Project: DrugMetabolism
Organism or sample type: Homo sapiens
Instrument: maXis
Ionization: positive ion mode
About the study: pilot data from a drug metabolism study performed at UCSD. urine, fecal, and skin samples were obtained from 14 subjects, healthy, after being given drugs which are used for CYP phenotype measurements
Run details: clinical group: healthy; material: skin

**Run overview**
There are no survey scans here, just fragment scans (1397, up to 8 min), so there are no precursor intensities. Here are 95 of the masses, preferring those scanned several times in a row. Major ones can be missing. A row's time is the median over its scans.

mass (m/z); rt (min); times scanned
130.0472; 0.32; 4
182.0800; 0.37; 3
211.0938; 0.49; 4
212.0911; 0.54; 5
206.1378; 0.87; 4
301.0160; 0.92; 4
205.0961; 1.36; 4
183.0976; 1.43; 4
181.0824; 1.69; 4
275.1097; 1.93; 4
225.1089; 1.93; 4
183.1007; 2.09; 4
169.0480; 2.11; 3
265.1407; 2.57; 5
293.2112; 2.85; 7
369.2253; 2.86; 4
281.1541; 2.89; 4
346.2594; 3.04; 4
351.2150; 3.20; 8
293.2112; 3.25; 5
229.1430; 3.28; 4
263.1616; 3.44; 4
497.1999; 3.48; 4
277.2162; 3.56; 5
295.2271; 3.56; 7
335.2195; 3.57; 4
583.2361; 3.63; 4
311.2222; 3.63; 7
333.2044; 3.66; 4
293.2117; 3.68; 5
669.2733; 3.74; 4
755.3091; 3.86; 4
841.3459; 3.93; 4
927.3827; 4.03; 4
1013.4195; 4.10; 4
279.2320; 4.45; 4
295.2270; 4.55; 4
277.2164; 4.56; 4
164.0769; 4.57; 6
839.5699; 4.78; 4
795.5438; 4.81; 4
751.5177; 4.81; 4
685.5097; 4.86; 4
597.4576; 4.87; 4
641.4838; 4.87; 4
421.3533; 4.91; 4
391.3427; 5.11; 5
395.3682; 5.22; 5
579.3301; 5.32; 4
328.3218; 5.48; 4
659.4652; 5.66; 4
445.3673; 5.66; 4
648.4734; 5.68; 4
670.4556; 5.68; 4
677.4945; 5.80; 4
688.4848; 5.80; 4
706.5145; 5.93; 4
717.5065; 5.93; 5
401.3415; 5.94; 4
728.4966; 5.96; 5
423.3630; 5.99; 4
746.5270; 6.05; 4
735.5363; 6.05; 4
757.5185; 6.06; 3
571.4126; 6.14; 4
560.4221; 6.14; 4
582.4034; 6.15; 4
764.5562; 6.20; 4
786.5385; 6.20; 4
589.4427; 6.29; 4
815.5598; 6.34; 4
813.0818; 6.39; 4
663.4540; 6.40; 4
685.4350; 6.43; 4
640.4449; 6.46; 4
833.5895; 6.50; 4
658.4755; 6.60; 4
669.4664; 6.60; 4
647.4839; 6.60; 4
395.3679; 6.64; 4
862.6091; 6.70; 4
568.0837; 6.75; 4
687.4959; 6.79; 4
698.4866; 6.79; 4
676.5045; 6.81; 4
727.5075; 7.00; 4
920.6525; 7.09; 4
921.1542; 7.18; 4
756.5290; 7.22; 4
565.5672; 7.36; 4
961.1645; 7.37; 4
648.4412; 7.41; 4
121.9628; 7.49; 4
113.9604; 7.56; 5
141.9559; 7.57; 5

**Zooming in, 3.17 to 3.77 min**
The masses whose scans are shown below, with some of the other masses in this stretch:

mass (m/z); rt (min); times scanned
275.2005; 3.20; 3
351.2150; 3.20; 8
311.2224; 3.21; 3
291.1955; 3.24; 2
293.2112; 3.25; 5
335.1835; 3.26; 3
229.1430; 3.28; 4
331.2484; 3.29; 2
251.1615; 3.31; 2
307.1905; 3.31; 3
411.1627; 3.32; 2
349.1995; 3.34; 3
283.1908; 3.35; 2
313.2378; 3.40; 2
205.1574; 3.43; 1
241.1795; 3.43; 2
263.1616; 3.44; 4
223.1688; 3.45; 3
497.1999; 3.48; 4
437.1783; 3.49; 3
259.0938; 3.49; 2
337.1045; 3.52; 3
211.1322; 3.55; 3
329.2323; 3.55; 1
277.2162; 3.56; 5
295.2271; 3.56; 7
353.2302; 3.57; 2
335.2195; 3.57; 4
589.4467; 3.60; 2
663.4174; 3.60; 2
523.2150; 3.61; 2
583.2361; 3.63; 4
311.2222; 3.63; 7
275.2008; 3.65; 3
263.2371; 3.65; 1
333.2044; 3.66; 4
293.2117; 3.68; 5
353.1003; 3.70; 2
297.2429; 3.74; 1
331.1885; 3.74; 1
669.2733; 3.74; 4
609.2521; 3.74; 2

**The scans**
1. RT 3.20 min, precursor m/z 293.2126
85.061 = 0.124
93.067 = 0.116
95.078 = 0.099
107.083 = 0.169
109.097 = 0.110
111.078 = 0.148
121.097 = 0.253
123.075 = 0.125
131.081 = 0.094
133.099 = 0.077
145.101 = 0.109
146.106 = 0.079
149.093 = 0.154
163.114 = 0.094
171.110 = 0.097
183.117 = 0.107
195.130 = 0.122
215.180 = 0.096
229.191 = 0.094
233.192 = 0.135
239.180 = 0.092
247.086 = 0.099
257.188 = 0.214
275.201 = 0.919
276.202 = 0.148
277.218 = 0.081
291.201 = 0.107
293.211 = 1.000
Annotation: Ion formula probably C18H29O3+.

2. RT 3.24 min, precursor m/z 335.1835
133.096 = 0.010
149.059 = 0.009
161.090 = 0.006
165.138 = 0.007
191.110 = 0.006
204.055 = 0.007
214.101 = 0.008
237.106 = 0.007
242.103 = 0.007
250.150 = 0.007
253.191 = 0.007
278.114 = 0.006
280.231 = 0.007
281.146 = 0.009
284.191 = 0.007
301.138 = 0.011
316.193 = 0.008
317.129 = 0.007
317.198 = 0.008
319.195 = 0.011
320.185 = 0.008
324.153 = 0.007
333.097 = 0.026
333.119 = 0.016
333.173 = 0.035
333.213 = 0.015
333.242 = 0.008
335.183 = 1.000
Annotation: Ion formula probably C17H28NaO5+. Another ion of the same compound would help confirm this.

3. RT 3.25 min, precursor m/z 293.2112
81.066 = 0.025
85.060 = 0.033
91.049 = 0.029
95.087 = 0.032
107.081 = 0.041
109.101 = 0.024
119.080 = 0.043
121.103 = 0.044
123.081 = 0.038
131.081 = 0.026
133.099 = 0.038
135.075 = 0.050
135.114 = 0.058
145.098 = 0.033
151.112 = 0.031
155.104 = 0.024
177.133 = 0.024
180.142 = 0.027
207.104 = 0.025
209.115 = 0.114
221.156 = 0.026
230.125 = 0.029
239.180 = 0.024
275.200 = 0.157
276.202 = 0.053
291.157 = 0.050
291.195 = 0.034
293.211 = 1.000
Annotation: Composition C18H29O3+; not identified further.

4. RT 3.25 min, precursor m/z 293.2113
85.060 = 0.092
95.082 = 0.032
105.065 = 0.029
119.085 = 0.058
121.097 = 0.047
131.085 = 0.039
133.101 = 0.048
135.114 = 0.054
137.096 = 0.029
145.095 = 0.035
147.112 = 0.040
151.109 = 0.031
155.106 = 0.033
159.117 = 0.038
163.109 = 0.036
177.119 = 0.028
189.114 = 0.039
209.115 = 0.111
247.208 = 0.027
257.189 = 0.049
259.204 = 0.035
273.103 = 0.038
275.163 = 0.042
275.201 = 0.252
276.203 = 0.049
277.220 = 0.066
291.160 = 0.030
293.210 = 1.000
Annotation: Composition C18H29O3+; not identified further.

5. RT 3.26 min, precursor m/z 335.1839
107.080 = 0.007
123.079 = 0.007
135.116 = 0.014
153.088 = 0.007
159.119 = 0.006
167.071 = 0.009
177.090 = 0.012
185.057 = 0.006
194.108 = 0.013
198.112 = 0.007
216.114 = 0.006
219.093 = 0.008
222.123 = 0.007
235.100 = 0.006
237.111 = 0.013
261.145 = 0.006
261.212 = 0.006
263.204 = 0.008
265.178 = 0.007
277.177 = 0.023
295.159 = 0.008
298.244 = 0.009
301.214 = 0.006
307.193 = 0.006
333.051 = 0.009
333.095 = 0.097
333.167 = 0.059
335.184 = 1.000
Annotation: Ion formula probably C17H28NaO5+. Another ion of the same compound would help confirm this.

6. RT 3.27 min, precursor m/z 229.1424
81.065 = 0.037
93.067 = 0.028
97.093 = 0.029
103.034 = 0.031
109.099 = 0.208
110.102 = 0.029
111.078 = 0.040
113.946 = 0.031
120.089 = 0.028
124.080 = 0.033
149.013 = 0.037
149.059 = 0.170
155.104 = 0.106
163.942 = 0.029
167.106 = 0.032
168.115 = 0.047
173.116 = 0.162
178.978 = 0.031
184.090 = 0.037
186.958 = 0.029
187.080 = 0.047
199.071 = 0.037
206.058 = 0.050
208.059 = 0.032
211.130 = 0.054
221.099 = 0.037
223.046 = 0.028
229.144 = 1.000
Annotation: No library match. Formula: undetermined. Precursor loses H2O to 211.130.

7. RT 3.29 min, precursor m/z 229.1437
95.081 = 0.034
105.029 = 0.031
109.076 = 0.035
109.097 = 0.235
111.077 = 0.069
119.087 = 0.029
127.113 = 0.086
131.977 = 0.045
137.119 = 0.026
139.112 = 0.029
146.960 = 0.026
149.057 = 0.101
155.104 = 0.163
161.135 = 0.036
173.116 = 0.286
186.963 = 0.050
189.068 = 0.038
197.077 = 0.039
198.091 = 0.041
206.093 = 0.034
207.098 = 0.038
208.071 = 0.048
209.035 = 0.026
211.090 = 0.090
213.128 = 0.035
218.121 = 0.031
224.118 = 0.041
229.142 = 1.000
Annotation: Ion formula probably C12H21O4+. This spectrum alone may not be enough to confirm it.

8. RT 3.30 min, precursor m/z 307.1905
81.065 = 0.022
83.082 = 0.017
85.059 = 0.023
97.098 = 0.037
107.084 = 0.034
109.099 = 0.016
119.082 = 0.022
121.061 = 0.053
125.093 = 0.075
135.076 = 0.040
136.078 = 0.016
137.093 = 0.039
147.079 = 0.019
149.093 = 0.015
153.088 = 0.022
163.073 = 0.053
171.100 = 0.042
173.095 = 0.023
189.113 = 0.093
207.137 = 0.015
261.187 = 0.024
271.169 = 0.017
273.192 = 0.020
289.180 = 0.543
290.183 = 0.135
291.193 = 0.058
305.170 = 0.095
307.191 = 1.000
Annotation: Ion formula probably C18H27O4+.
Peaks:
m/z 107.084 C8H11+
m/z 163.073 C10H11O2+
m/z 171.100 C9H15O3+
m/z 173.095 C12H13O+
m/z 189.113 C9H17O4+
m/z 289.180 C18H25O3+ loss of H2O
m/z 307.191 C18H27O4+ precursor

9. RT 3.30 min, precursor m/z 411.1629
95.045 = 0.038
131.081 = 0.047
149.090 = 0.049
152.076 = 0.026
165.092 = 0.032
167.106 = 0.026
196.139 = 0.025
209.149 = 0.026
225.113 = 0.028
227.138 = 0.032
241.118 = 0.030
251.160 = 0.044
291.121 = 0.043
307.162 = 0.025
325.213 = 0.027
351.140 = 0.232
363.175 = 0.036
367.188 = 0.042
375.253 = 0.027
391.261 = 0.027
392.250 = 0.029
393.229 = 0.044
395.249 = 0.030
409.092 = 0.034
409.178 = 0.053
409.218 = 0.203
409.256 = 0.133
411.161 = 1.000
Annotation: Ion formula probably C18H28NaO9+. A better scan would help confirm this.

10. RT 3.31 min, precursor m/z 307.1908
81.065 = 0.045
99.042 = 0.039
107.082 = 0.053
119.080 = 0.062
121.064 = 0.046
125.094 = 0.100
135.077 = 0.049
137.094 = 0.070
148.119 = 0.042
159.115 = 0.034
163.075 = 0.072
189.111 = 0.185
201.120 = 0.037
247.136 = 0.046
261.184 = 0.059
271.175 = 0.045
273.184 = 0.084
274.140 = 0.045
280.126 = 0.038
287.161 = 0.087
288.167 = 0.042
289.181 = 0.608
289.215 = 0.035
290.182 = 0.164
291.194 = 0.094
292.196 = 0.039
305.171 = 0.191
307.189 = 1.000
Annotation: Ion formula probably C18H27O4+.
Peaks:
m/z 121.064 C8H9O+
m/z 137.094 C9H13O+
m/z 159.115 C12H15+
m/z 163.075 C10H11O2+
m/z 189.111 C9H17O4+
m/z 261.184 C17H25O2+ loss of CH2O2
m/z 289.181 C18H25O3+ loss of H2O
m/z 307.189 C18H27O4+ precursor

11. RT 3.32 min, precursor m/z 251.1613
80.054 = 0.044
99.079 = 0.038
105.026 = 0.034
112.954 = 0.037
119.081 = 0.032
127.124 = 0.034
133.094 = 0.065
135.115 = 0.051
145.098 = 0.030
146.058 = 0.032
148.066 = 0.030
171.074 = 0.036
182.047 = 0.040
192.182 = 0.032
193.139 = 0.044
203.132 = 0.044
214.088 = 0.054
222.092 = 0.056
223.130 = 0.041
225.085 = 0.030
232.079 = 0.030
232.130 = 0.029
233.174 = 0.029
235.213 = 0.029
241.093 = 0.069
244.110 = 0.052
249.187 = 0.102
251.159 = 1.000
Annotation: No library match. Formula: undetermined. Precursor loses C2H4 to 223.130. By mass alone: 127.124 C7H15N2+.

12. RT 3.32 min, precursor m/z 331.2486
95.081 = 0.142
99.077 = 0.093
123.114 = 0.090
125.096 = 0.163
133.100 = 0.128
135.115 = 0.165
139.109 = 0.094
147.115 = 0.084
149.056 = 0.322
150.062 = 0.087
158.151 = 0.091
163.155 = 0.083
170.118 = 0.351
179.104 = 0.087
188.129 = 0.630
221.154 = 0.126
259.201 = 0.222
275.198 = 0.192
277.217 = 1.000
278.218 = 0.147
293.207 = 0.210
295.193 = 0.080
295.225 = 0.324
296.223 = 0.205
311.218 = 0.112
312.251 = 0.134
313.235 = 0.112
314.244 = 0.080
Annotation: Ion formula probably C18H35O5+.

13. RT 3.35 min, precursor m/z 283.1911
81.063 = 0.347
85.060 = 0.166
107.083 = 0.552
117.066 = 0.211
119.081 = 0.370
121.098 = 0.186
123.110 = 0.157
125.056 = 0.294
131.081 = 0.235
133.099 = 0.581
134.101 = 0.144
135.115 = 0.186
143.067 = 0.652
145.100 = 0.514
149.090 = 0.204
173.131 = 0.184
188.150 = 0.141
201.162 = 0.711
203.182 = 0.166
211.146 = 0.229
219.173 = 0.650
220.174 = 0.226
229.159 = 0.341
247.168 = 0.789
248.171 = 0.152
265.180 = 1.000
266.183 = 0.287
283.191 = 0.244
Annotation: Ion formula probably C16H27O4+. Some main peaks are unassigned, so the spectrum may be mixed.

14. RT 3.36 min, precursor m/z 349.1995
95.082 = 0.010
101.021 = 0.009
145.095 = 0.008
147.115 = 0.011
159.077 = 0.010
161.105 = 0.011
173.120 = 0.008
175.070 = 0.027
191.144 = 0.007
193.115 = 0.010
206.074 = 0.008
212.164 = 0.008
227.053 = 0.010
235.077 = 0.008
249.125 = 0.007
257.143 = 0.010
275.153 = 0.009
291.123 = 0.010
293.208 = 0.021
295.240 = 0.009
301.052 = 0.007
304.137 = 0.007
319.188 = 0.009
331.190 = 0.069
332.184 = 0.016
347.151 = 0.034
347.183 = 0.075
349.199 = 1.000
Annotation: Ion formula probably C18H30NaO5+. Another ion of the same compound would help confirm this.

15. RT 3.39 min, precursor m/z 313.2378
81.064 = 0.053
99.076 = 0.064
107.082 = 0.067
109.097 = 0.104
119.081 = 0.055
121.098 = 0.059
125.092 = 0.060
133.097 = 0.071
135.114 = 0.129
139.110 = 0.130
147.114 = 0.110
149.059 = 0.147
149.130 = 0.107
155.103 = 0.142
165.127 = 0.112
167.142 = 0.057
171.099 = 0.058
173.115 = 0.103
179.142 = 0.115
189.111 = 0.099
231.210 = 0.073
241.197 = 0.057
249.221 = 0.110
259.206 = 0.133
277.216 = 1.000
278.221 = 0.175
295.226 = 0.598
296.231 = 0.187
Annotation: Composition C18H33O4+; not identified further.
Peaks:
m/z 139.110 C9H15O+
m/z 149.059 C9H9O2+
m/z 149.130 C11H17+
m/z 165.127 C11H17O+
m/z 167.142 C11H19O+
m/z 171.099 C9H15O3+
m/z 173.115 C9H17O3+
m/z 179.142 C12H19O+
m/z 189.111 C9H17O4+
m/z 231.210 C17H27+
m/z 249.221 C17H29O+ loss of CH2O2 + H2O
m/z 259.206 C18H27O+ loss of 3 H2O
m/z 277.216 C18H29O2+ loss of 2 H2O
m/z 295.226 C18H31O3+ loss of H2O

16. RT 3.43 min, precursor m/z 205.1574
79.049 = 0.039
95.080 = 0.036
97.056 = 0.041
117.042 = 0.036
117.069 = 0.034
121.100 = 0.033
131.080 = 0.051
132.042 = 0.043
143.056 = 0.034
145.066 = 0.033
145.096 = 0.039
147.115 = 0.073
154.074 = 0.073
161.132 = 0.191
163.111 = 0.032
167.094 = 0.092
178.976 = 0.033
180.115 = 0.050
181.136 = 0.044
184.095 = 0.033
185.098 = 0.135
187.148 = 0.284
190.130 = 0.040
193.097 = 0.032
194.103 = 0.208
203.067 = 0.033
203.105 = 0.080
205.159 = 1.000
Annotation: Ion formula probably C14H21O+.

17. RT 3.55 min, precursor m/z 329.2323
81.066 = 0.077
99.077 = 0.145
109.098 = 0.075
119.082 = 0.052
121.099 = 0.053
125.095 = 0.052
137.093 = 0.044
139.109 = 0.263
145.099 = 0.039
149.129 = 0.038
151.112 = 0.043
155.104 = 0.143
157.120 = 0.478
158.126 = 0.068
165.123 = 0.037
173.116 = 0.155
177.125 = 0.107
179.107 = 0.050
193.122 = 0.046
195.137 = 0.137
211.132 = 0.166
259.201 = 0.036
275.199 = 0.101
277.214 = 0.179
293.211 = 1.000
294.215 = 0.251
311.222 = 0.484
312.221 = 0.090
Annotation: C18H33O5+; most likely C18H32O5 as [M+H]+. No structure assigned.
Peaks:
m/z 125.095 C8H13O+
m/z 151.112 C10H15O+
m/z 155.104 C9H15O2+
m/z 157.120 C9H17O2+
m/z 173.116 C9H17O3+
m/z 177.125 C12H17O+
m/z 179.107 C11H15O2+
m/z 195.137 C12H19O2+
m/z 211.132 C12H19O3+
m/z 275.199 C18H27O2+ loss of 3 H2O
m/z 293.211 C18H29O3+ loss of 2 H2O
m/z 311.222 C18H31O4+ loss of H2O

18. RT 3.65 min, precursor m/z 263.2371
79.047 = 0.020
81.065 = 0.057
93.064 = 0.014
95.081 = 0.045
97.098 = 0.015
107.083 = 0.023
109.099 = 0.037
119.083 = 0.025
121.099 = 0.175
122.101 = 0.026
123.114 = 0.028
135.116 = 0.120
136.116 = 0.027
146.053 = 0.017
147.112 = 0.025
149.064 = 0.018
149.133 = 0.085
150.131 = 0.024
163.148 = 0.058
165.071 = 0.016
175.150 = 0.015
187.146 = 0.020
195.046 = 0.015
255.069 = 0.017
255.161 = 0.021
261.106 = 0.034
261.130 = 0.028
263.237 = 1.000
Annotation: Composition C18H31O+; not identified further.
Peaks:
m/z 109.099 C8H13+
m/z 121.099 C9H13+
m/z 135.116 C10H15+
m/z 149.133 C11H17+
m/z 163.148 C12H19+
m/z 263.237 C18H31O+ precursor

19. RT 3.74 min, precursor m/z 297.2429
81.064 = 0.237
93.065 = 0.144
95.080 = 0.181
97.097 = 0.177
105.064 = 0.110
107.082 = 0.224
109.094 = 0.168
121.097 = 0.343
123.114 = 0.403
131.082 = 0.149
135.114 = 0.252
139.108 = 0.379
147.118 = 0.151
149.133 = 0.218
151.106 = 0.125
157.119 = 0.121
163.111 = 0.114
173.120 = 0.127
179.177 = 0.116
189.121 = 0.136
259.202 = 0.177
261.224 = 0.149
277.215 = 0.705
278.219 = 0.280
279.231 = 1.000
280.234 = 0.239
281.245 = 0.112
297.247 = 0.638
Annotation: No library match. Formula: undetermined. Precursor loses H2O to 279.231. By mass alone: 149.133 C11H17+.

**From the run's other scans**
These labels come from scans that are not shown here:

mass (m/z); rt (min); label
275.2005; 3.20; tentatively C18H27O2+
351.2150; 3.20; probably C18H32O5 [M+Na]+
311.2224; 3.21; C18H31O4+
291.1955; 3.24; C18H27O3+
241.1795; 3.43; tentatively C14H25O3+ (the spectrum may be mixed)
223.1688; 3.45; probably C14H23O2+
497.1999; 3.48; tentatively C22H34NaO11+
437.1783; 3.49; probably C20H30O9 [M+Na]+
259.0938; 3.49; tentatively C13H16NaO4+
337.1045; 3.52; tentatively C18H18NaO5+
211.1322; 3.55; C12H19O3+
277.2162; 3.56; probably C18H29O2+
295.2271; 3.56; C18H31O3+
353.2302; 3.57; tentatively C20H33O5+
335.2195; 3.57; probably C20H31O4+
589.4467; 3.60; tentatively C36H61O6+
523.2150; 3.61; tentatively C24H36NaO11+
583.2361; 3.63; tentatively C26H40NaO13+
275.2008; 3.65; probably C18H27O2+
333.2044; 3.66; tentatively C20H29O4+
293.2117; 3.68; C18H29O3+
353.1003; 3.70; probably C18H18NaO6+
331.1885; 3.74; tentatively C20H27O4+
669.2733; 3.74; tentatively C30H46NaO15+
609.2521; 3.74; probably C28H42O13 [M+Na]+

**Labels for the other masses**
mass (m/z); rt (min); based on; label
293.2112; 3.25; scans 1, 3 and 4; tentatively C18H29O3+
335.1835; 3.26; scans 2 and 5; tentatively C17H28NaO5+
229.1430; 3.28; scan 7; tentatively C12H21O4+
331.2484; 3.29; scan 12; tentatively C18H35O5+
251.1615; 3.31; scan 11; no label
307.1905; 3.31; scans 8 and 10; tentatively C18H27O4+
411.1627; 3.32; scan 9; tentatively C18H28NaO9+
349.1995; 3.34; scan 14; tentatively C18H30NaO5+
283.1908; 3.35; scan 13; tentatively C16H27O4+ (the spectrum may be mixed)
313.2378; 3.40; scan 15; C18H33O4+
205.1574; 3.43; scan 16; tentatively C14H21O+
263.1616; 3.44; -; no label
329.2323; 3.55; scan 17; probably C18H32O5 [M+H]+
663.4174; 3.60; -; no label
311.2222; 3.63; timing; probably [M+H-H2O]+ of the molecule that gives 329.2323 (C18H32O5)
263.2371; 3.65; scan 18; C18H31O+
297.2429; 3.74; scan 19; no label

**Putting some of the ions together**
- At 3.55 min, 2 masses probably come from one molecule, C18H32O5: 329.2323 [M+H]+ and 311.2222 [M+H-H2O]+.